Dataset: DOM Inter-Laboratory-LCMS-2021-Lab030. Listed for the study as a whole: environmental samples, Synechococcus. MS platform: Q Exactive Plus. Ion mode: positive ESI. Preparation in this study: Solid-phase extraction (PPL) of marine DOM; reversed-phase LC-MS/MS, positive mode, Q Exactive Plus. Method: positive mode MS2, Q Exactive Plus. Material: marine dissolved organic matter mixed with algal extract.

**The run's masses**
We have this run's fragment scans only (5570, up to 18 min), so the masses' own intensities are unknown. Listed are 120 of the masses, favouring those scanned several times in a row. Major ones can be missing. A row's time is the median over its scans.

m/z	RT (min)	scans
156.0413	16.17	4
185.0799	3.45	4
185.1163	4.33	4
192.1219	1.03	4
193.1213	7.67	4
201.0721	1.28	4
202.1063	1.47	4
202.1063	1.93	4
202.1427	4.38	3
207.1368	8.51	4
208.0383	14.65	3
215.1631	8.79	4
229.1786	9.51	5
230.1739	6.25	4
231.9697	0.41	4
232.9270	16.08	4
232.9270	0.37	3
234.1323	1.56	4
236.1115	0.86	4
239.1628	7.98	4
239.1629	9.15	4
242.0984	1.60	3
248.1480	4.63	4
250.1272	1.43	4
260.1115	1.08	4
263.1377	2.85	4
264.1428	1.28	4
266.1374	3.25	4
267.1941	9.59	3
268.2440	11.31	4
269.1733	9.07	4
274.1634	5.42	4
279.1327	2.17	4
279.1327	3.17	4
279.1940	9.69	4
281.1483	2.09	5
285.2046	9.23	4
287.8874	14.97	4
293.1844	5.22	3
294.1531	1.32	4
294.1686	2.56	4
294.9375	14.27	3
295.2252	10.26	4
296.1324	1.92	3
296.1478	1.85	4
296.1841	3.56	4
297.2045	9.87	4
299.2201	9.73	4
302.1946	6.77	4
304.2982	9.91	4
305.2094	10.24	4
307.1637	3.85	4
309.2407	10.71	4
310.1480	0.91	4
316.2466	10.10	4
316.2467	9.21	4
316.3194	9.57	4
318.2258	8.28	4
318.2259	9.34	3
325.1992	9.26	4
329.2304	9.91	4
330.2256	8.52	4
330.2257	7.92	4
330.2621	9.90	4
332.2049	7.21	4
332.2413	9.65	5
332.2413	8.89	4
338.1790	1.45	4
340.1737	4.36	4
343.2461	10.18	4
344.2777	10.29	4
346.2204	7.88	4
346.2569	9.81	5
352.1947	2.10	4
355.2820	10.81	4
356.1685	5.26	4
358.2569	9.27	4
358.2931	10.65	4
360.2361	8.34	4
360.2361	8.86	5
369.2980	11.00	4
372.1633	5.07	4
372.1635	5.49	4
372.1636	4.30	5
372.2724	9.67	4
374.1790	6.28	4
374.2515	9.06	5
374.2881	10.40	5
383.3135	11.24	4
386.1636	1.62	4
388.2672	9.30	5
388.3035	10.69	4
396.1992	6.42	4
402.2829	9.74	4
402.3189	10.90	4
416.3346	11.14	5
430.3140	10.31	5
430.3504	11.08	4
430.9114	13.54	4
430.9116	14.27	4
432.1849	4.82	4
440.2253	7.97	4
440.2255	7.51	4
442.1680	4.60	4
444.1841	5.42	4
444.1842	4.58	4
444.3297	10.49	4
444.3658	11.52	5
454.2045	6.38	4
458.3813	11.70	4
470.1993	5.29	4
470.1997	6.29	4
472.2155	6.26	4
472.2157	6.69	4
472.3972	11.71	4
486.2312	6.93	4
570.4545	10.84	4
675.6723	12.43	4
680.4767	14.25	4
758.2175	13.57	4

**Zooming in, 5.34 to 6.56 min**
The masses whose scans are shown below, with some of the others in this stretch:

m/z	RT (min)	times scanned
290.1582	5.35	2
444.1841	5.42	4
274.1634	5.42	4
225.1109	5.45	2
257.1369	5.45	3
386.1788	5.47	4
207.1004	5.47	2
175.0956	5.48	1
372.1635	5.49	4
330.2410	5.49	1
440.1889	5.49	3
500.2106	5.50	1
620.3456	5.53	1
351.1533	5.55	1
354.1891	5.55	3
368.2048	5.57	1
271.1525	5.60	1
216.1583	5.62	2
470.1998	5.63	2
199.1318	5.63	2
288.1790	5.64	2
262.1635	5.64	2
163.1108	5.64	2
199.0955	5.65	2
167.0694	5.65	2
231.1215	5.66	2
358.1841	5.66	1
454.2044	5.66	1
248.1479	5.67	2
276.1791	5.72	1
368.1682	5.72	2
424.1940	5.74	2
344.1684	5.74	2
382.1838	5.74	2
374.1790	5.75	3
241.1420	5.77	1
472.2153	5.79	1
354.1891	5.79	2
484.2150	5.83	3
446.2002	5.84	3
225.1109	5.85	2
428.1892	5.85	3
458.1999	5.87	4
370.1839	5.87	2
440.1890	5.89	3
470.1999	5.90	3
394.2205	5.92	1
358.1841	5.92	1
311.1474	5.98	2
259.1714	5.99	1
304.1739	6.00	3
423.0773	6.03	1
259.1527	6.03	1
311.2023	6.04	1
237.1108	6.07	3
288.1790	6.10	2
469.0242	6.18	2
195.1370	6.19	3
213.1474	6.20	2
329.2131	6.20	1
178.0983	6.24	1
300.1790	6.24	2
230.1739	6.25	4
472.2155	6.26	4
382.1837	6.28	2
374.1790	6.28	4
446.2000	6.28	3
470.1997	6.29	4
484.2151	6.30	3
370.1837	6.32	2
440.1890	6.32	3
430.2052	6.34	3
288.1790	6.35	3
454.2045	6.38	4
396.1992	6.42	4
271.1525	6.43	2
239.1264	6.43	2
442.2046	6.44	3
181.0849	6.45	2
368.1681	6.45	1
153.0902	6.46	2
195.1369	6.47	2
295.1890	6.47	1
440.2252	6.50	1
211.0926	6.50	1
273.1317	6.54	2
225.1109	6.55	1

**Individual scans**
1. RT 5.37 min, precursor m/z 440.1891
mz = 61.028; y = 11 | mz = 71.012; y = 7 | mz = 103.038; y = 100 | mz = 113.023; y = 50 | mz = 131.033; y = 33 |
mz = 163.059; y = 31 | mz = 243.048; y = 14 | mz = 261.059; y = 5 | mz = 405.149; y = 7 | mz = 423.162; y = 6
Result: C21H30NO9+; most likely C21H26O9 as [M+NH4]+. No structure assigned. Confidence 0.91.
Peak formulas, by exact mass:
  61.028 = C2H5O2+
  71.012 = C3H3O2+
  103.038 = C4H7O3+
  113.023 = C5H5O3+
  131.033 = C5H7O4+
  163.059 = C6H11O5+
  243.048 = C10H11O7+
  261.059 = C10H13O8+
  423.162 = C21H27O9+

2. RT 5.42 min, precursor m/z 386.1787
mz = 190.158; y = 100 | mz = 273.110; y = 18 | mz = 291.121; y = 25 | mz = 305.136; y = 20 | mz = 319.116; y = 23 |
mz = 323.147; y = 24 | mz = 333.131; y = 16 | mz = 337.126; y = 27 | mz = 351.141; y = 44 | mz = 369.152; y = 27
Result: Ion formula C18H28NO8+; adduct and structure open. Confidence 0.99.
Peak formulas, by exact mass:
  190.158 = C13H20N+
  273.110 = C16H17O4+
  291.121 = C16H19O5+
  305.136 = C17H21O5+
  319.116 = C17H19O6+
  323.147 = C17H23O6+
  333.131 = C18H21O6+
  337.126 = C17H21O7+
  351.141 = C18H23O7+
  369.152 = C18H25O8+

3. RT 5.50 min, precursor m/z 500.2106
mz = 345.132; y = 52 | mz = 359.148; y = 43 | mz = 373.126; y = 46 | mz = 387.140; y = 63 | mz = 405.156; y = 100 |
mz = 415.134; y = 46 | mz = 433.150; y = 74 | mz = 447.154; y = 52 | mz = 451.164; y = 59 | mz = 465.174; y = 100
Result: Ion formula probably C23H34NO11+.

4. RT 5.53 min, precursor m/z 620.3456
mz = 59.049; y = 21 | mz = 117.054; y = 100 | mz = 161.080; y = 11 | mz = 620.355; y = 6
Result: [M+NH4]+ of C26H50O15; best candidate, uncertain: COC(=O)COCCOCCOCCOCCOCCOCCOCCOCCOCCOCCOCC(=O)OC. Confidence 0.60. Likely class: Carboxylic acids and derivatives.
Structure candidates for C26H50O15 [M+NH4]+, most likely first:
  COC(=O)COCCOCCOCCOCCOCCOCCOCCOCCOCCOCCOCC(=O)OC (0.60)
  O=C(O)CCOCCOCCOCCOCCOCCOCCOCCOCCOCCOCCOCCC(=O)O (0.04)
  other (0.36)
Peak formulas, by exact mass:
  59.049 = C3H7O+
  117.054 = C5H9O3+
  161.080 = C7H13O4+

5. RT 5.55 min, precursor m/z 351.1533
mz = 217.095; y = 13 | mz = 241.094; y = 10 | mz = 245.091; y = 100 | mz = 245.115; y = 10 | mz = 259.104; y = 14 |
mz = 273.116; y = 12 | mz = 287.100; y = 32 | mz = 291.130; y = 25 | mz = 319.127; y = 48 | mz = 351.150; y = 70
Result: Neutral losses: CH4O to 319.127. Candidate ion formulas, none certain: C17H23N2O6+, score 0.45. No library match.

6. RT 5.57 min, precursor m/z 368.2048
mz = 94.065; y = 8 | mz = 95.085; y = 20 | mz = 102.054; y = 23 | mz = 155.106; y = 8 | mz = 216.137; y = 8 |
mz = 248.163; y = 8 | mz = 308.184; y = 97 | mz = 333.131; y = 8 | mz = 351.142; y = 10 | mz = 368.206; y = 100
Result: C19H30NO6+; most likely C19H29NO6 as [M+H]+. No structure assigned. Confidence 0.79.
Peak formulas, by exact mass:
  94.065 = C6H8N+
  95.085 = C7H11+
  102.054 = C4H8NO2+
  155.106 = C9H15O2+
  216.137 = C14H18NO+
  248.163 = C15H22NO2+
  308.184 = C17H26NO4+
  368.206 = C19H30NO6+ (precursor)

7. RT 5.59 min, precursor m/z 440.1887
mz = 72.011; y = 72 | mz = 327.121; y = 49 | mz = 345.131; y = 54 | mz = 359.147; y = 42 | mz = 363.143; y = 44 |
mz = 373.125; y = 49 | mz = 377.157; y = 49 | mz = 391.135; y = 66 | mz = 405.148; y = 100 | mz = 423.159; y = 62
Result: Ion formula C21H30NO9+; adduct and structure open. Confidence 0.99.
Peak formulas, by exact mass:
  327.121 = C19H19O5+
  345.131 = C19H21O6+
  359.147 = C20H23O6+
  363.143 = C19H23O7+
  377.157 = C20H25O7+

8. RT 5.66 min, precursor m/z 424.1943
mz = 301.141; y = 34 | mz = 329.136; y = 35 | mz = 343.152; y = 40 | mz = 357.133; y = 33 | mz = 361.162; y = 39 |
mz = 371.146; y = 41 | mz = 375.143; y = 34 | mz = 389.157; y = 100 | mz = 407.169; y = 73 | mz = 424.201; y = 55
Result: Neutral losses: H2O + NH3 to 389.157. No formula scored well. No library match.

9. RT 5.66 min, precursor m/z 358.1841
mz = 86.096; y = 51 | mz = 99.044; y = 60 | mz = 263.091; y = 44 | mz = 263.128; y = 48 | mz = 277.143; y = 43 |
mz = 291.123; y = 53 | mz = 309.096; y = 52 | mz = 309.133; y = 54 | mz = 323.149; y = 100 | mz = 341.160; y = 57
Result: Low-mass fragments fit 99.044 C5H7O2+, 86.096 C5H12N+. Commonly read as 86.096 (leucine or isoleucine immonium), though other structures fit. No formula scored well. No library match.

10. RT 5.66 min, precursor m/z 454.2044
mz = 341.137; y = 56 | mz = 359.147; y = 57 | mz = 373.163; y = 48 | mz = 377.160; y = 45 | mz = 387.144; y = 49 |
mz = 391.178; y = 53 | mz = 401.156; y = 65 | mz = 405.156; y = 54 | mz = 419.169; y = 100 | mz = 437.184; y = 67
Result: Ion formula C22H32NO9+; adduct and structure open.

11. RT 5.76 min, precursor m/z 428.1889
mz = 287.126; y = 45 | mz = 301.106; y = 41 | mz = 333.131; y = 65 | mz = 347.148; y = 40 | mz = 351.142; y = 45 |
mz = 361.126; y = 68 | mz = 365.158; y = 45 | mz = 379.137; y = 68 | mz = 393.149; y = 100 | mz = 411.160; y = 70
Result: C20H30NO9+; most likely C20H26O9 as [M+NH4]+. No structure assigned. Confidence 0.97.
Peak formulas, by exact mass:
  287.126 = C17H19O4+
  301.106 = C17H17O5+
  333.131 = C18H21O6+
  347.148 = C19H23O6+
  351.142 = C18H23O7+
  361.126 = C19H21O7+
  365.158 = C19H25O7+
  379.137 = C19H23O8+

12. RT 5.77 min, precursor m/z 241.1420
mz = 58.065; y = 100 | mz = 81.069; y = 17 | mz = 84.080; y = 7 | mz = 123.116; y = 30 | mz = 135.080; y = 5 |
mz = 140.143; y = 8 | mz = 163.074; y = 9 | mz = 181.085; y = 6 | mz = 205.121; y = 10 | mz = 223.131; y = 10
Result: C13H21O4+; most likely C13H20O4 as [M+H]+. No structure assigned. Much of the strong signal is not assigned to this ion.

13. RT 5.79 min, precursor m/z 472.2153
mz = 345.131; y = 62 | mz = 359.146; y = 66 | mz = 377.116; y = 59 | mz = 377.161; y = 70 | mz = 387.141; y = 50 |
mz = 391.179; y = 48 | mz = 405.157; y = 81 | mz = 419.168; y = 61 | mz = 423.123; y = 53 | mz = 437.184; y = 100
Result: C22H34NO10+; most likely C22H30O10 as [M+NH4]+. No structure assigned.

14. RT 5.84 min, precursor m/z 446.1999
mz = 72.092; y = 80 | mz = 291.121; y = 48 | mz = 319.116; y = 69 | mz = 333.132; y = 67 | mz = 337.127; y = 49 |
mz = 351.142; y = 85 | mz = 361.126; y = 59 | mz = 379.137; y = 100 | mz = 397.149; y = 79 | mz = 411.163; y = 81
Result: C20H32NO10+; most likely C20H28O10 as [M+NH4]+. No structure assigned. Confidence 0.87.
Peak formulas, by exact mass:
  319.116 = C17H19O6+
  333.132 = C18H21O6+
  337.127 = C17H21O7+
  351.142 = C18H23O7+
  361.126 = C19H21O7+
  379.137 = C19H23O8+
  411.163 = C20H27O9+

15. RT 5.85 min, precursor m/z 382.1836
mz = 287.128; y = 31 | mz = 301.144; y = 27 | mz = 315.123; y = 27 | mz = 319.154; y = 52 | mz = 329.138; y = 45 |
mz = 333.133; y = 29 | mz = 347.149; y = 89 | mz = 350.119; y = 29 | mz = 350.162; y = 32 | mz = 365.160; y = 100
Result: Ion formula C19H28NO7+; adduct and structure open. This scan alone may not settle the call.

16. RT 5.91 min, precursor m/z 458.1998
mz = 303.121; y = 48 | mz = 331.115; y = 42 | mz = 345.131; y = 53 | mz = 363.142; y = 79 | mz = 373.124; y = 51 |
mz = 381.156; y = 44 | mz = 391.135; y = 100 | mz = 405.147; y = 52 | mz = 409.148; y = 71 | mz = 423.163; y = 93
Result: C21H32NO10+; most likely C21H28O10 as [M+NH4]+. No structure assigned. Confidence 0.95.
Peak formulas, by exact mass:
  331.115 = C18H19O6+
  345.131 = C19H21O6+
  363.142 = C19H23O7+
  409.148 = C20H25O9+
  423.163 = C21H27O9+

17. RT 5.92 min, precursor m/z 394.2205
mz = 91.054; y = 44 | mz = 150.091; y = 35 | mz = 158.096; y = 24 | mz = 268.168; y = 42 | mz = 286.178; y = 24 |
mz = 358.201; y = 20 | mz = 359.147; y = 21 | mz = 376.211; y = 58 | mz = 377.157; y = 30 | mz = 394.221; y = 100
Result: C21H32NO6+; most likely C21H31NO6 as [M+H]+. No structure assigned. Confidence 0.88.
Peak formulas, by exact mass:
  91.054 = C7H7+
  150.091 = C9H12NO+
  158.096 = C11H12N+
  268.168 = C18H22NO+
  286.178 = C18H24NO2+
  394.221 = C21H32NO6+ (precursor)

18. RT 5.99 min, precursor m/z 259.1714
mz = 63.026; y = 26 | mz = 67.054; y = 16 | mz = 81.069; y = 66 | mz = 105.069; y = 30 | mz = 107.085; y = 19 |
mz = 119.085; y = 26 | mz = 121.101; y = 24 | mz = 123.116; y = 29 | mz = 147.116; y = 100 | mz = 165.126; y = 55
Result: Low-mass fragments fit 123.116 C9H15+, 81.069 C6H9+, 67.054 C5H7+. Candidate ion formulas, none certain: C14H27O2S+, score 0.47. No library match.

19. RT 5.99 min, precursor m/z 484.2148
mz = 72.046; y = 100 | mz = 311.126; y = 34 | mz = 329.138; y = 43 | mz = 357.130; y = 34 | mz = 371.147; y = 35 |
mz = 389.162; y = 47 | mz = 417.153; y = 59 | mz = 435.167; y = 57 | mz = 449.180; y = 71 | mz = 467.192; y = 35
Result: C23H34NO10+; most likely C23H30O10 as [M+NH4]+. No structure assigned.

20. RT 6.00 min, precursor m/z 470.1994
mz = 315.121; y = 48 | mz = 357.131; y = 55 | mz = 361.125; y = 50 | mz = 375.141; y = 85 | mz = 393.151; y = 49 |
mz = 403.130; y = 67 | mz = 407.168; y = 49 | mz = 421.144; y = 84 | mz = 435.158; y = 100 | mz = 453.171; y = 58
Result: Ion formula C22H32NO10+; adduct and structure open. Confidence 1.00.
Peak formulas, by exact mass:
  357.131 = C20H21O6+
  361.125 = C19H21O7+
  375.141 = C20H23O7+
  393.151 = C20H25O8+
  407.168 = C21H27O8+

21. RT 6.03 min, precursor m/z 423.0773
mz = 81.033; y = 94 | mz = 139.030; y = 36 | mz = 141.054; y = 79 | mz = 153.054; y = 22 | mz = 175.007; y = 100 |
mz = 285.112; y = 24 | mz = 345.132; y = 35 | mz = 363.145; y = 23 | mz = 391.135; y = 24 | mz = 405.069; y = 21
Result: Low-mass fragments fit 153.054 C8H9O3+, 141.054 C7H9O3+, 81.033 C5H5O+. No formula scored well. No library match.

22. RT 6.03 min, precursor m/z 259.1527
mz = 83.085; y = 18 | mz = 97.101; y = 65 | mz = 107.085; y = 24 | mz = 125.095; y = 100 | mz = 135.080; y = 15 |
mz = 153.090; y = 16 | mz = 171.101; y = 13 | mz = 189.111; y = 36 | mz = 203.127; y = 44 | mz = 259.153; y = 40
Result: C13H23O5+; most likely C13H22O5 as [M+H]+. No structure assigned. Confidence 0.85.
Structure candidates for C13H22O5 [M+H]+, most likely first:
  COC(=O)CCCCCCCC(=O)OCC1CO1 (in silico) (0.05)
  9-[(3-methyloxiran-2-yl)methoxy]-9-oxononanoic acid, CC1OC1COC(=O)CCCCCCCC(=O)O (0.04)
  10-(oxiran-2-ylmethoxy)-10-oxodecanoic acid, O=C(O)CCCCCCCCC(=O)OCC1CO1 (0.03)
  other (0.88)
Peak formulas, by exact mass:
  83.085 = C6H11+
  97.101 = C7H13+
  107.085 = C8H11+
  125.095 = C8H13O+
  135.080 = C9H11O+
  153.090 = C9H13O2+
  171.101 = C9H15O3+
  189.111 = C9H17O4+
  203.127 = C10H19O4+
  259.153 = C13H23O5+ (precursor)

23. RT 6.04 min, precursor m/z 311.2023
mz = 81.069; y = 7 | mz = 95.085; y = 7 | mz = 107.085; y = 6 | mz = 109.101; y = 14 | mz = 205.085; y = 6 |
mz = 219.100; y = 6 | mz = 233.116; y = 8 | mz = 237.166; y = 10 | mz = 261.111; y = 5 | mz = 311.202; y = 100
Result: Low-mass fragments fit 109.101 C8H13+, 107.085 C8H11+, 95.085 C7H11+, 81.069 C6H9+. No formula scored well. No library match.

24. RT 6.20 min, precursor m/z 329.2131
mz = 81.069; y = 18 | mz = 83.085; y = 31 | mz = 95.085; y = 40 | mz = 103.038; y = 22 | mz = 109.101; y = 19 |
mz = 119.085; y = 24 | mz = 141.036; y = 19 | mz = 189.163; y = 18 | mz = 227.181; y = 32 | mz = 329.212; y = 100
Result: Ion formula probably C18H33O3S+. This spectrum alone may not be enough to confirm it. Confidence 0.60.
Peak formulas, by exact mass:
  81.069 = C6H9+
  83.085 = C6H11+
  95.085 = C7H11+
  103.038 = C4H7O3+
  109.101 = C8H13+
  119.085 = C9H11+
  141.036 = C7H9OS+
  189.163 = C14H21+
  227.181 = C14H27S+
  329.212 = C18H33O3S+ (precursor)

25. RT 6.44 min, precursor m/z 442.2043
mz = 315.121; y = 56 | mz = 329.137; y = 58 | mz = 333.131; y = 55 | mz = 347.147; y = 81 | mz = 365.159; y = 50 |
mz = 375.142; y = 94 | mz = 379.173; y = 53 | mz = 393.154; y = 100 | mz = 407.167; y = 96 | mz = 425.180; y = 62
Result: C21H32NO9+; most likely C21H28O9 as [M+NH4]+. No structure assigned. Confidence 0.95.
Peak formulas, by exact mass:
  315.121 = C18H19O5+
  329.137 = C19H21O5+
  333.131 = C18H21O6+
  347.147 = C19H23O6+
  375.142 = C20H23O7+
  379.173 = C20H27O7+
  407.167 = C21H27O8+

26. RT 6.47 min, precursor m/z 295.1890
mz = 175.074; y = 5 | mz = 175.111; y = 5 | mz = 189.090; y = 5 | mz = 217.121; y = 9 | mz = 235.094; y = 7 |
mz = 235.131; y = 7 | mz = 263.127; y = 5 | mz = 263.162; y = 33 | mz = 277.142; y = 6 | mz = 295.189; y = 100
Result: C17H27O4+; most likely C17H26O4 as [M+H]+. No structure assigned. Confidence 0.84.
Peak formulas, by exact mass:
  175.111 = C12H15O+
  217.121 = C14H17O2+
  235.131 = C14H19O3+
  263.162 = C16H23O3+
  295.189 = C17H27O4+ (precursor)

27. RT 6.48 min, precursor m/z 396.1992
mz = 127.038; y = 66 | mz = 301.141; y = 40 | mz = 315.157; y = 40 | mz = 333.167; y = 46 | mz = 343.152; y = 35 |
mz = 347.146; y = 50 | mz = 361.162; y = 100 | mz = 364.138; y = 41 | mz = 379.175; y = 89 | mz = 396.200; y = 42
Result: C20H30NO7+; most likely C20H26O7 as [M+NH4]+. No structure assigned. Confidence 0.95.
Peak formulas, by exact mass:
  127.038 = C6H7O3+
  301.141 = C18H21O4+
  315.157 = C19H23O4+
  333.167 = C19H25O5+
  343.152 = C20H23O5+
  347.146 = C19H23O6+
  361.162 = C20H25O6+
  396.200 = C20H30NO7+ (precursor)

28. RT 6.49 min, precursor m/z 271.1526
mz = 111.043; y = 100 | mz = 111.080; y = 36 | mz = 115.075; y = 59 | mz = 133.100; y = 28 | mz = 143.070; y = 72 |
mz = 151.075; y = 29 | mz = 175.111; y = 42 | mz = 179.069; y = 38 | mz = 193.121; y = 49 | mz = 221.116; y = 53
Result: Ion formula C14H23O5+; adduct and structure open. Confidence 0.97.
Peak formulas, by exact mass:
  111.043 = C6H7O2+
  111.080 = C7H11O+
  115.075 = C6H11O2+
  133.100 = C10H13+
  143.070 = C7H11O3+
  151.075 = C9H11O2+
  175.111 = C12H15O+
  193.121 = C12H17O2+
  221.116 = C13H17O3+

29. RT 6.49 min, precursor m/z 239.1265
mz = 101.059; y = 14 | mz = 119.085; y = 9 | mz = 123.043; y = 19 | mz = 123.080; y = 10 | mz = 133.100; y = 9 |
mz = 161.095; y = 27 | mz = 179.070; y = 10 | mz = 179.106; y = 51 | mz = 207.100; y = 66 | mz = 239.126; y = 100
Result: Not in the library, but it fragments like Methyl jasmonate (CCC=CCC1C(=O)CCC1CC(=O)OC) offset by +13.9793 = +O -H2. Likely C13H18O4, observed as [M+H]+. The link is tentative.
Peak formulas, by exact mass:
  119.085 = C9H11+
  123.043 = C7H7O2+
  123.080 = C8H11O+
  133.100 = C10H13+
  161.095 = C11H13O+
  179.070 = C10H11O3+
  179.106 = C11H15O2+
  207.100 = C12H15O3+
  239.126 = C13H19O4+ (precursor)

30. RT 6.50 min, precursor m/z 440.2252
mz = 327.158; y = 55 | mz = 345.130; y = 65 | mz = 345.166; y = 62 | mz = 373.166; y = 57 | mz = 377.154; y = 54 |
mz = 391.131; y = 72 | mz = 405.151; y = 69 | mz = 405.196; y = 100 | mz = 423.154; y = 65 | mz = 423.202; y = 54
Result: No formula scored well. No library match.

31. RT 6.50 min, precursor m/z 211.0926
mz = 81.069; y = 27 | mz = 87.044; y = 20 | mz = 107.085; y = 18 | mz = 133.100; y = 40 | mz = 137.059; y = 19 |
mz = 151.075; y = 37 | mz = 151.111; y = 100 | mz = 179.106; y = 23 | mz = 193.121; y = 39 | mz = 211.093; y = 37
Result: C9H16NaO4+; most likely C9H16O4 as [M+Na]+. No structure assigned. Confidence 0.78.
Peak formulas, by exact mass:
  81.069 = C6H9+
  87.044 = C4H7O2+
  107.085 = C8H11+
  137.059 = C8H9O2+
  151.075 = C9H11O2+
  211.093 = C9H16NaO4+ (precursor)

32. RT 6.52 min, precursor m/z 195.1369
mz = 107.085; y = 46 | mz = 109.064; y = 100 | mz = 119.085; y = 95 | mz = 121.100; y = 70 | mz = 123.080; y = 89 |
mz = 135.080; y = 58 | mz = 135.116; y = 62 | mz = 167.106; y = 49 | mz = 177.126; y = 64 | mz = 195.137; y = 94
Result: Ion formula C12H19O2+; adduct and structure open. Confidence 1.00.
Peak formulas, by exact mass:
  107.085 = C8H11+
  109.064 = C7H9O+
  119.085 = C9H11+
  121.100 = C9H13+
  123.080 = C8H11O+
  135.080 = C9H11O+
  135.116 = C10H15+
  167.106 = C10H15O2+
  177.126 = C12H17O+
  195.137 = C12H19O2+ (precursor)

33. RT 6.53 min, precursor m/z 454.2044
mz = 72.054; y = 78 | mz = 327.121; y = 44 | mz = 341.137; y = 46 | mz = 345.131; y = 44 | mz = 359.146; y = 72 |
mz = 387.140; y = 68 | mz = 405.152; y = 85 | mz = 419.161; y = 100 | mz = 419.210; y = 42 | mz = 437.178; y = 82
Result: Ion formula C22H32NO9+; adduct and structure open. Confidence 0.99.
Peak formulas, by exact mass:
  327.121 = C19H19O5+
  341.137 = C20H21O5+
  345.131 = C19H21O6+
  359.146 = C20H23O6+
  405.152 = C21H25O8+
  437.178 = C22H29O9+

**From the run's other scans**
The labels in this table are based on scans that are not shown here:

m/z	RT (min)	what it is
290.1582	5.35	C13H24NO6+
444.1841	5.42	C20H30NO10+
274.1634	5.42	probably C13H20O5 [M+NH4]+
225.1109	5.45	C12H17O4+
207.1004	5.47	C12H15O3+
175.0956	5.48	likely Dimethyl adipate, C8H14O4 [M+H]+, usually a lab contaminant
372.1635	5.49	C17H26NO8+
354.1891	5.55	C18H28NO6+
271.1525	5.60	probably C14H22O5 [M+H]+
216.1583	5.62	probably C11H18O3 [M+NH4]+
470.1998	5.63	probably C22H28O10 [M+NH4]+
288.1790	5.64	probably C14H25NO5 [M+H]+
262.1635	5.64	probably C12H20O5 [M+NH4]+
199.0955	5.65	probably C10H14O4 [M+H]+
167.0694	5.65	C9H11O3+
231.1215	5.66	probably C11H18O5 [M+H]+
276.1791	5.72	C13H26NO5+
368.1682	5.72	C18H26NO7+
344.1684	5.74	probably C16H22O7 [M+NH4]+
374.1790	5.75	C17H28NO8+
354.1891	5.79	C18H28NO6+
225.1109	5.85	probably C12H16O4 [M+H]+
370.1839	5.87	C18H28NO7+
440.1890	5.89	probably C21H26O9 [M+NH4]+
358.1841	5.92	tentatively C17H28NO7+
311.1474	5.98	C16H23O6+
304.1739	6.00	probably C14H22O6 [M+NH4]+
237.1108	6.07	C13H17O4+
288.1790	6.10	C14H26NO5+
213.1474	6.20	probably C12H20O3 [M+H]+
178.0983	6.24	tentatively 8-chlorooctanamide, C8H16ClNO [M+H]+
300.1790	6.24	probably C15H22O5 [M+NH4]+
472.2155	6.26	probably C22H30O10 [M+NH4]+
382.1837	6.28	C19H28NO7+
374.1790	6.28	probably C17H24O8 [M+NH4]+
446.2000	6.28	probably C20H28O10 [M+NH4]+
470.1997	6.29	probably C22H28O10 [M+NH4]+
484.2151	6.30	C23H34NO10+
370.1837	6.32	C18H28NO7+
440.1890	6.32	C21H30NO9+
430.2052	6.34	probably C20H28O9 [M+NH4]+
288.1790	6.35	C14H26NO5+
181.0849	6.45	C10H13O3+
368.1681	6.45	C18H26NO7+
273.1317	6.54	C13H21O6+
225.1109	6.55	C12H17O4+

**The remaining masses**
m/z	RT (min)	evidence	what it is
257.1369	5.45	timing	probably [M+H]+ of the molecule that gives 274.1634 (C13H20O5)
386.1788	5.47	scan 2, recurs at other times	C18H28NO8+ (perhaps background, or a peak's tail)
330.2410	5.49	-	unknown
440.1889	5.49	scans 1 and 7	probably C21H26O9 [M+NH4]+
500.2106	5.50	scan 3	tentatively C23H34NO11+
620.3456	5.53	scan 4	tentatively COC(=O)COCCOCCOCCOCCOCCOCCOCCOCCOCCOCCOCC(=O)OC, C26H50O15 [M+NH4]+, usually a lab contaminant
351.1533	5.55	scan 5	unknown
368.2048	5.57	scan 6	probably C19H29NO6 [M+H]+
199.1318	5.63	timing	probably [M+H]+ of the molecule that gives 216.1583 (C11H18O3)
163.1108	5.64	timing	probably [M+H-2H2O]+ of the molecule that gives 216.1583 (C11H18O3)
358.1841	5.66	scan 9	unknown
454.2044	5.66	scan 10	probably C22H32NO9+
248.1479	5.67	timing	probably [M+NH4]+ of the molecule that gives 231.1215 (C11H18O5)
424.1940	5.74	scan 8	unknown
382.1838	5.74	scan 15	probably C19H28NO7+
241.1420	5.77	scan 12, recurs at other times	probably C13H20O4 [M+H]+ (the spectrum may be mixed) (perhaps background, or a peak's tail)
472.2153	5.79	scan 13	probably C22H30O10 [M+NH4]+
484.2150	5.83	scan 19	probably C23H30O10 [M+NH4]+
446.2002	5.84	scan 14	probably C20H28O10 [M+NH4]+
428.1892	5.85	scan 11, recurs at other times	probably C20H26O9 [M+NH4]+ (perhaps background, or a peak's tail)
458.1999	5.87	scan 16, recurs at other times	probably C21H28O10 [M+NH4]+ (perhaps background, or a peak's tail)
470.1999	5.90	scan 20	C22H32NO10+
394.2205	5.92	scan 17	probably C21H31NO6 [M+H]+
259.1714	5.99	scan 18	unknown
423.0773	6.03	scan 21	unknown
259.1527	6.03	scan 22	probably C13H22O5 [M+H]+
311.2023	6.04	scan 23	unknown
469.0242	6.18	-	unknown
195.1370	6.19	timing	probably [M+H-H2O]+ of the molecule that gives 213.1474 (C12H20O3)
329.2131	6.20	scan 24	tentatively C18H33O3S+
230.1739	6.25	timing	probably [M+NH4]+ of the molecule that gives 213.1474 (C12H20O3)
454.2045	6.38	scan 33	C22H32NO9+
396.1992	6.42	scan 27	probably C20H26O7 [M+NH4]+
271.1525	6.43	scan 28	C14H23O5+
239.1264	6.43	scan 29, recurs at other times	probably C13H18O4 [M+H]+ (perhaps background, or a peak's tail)
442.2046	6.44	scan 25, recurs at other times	probably C21H28O9 [M+NH4]+ (perhaps background, or a peak's tail)
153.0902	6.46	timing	probably [M+H-2H2O]+ of the molecule that gives 211.0926 (C9H16O4)
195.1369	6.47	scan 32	C12H19O2+
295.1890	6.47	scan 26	probably C17H26O4 [M+H]+
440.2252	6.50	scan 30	unknown
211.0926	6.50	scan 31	probably C9H16O4 [M+Na]+

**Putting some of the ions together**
- At 5.42 min, 2 masses probably come from one molecule, C13H20O5: 274.1634 [M+NH4]+ and 257.1369 [M+H]+.
- At 5.62 min, 3 masses probably come from one molecule, C11H18O3: 216.1583 [M+NH4]+, 199.1318 [M+H]+ and 163.1108 [M+H-2H2O]+.
- At 5.66 min, 2 masses probably come from one molecule, C11H18O5: 231.1215 [M+H]+ and 248.1479 [M+NH4]+.
- At 6.20 min, 3 masses probably come from one molecule, C12H20O3: 213.1474 [M+H]+, 230.1739 [M+NH4]+ and 195.1370 [M+H-H2O]+.
- At 6.50 min, 2 masses probably come from one molecule, C9H16O4: 211.0926 [M+Na]+ and 153.0902 [M+H-2H2O]+.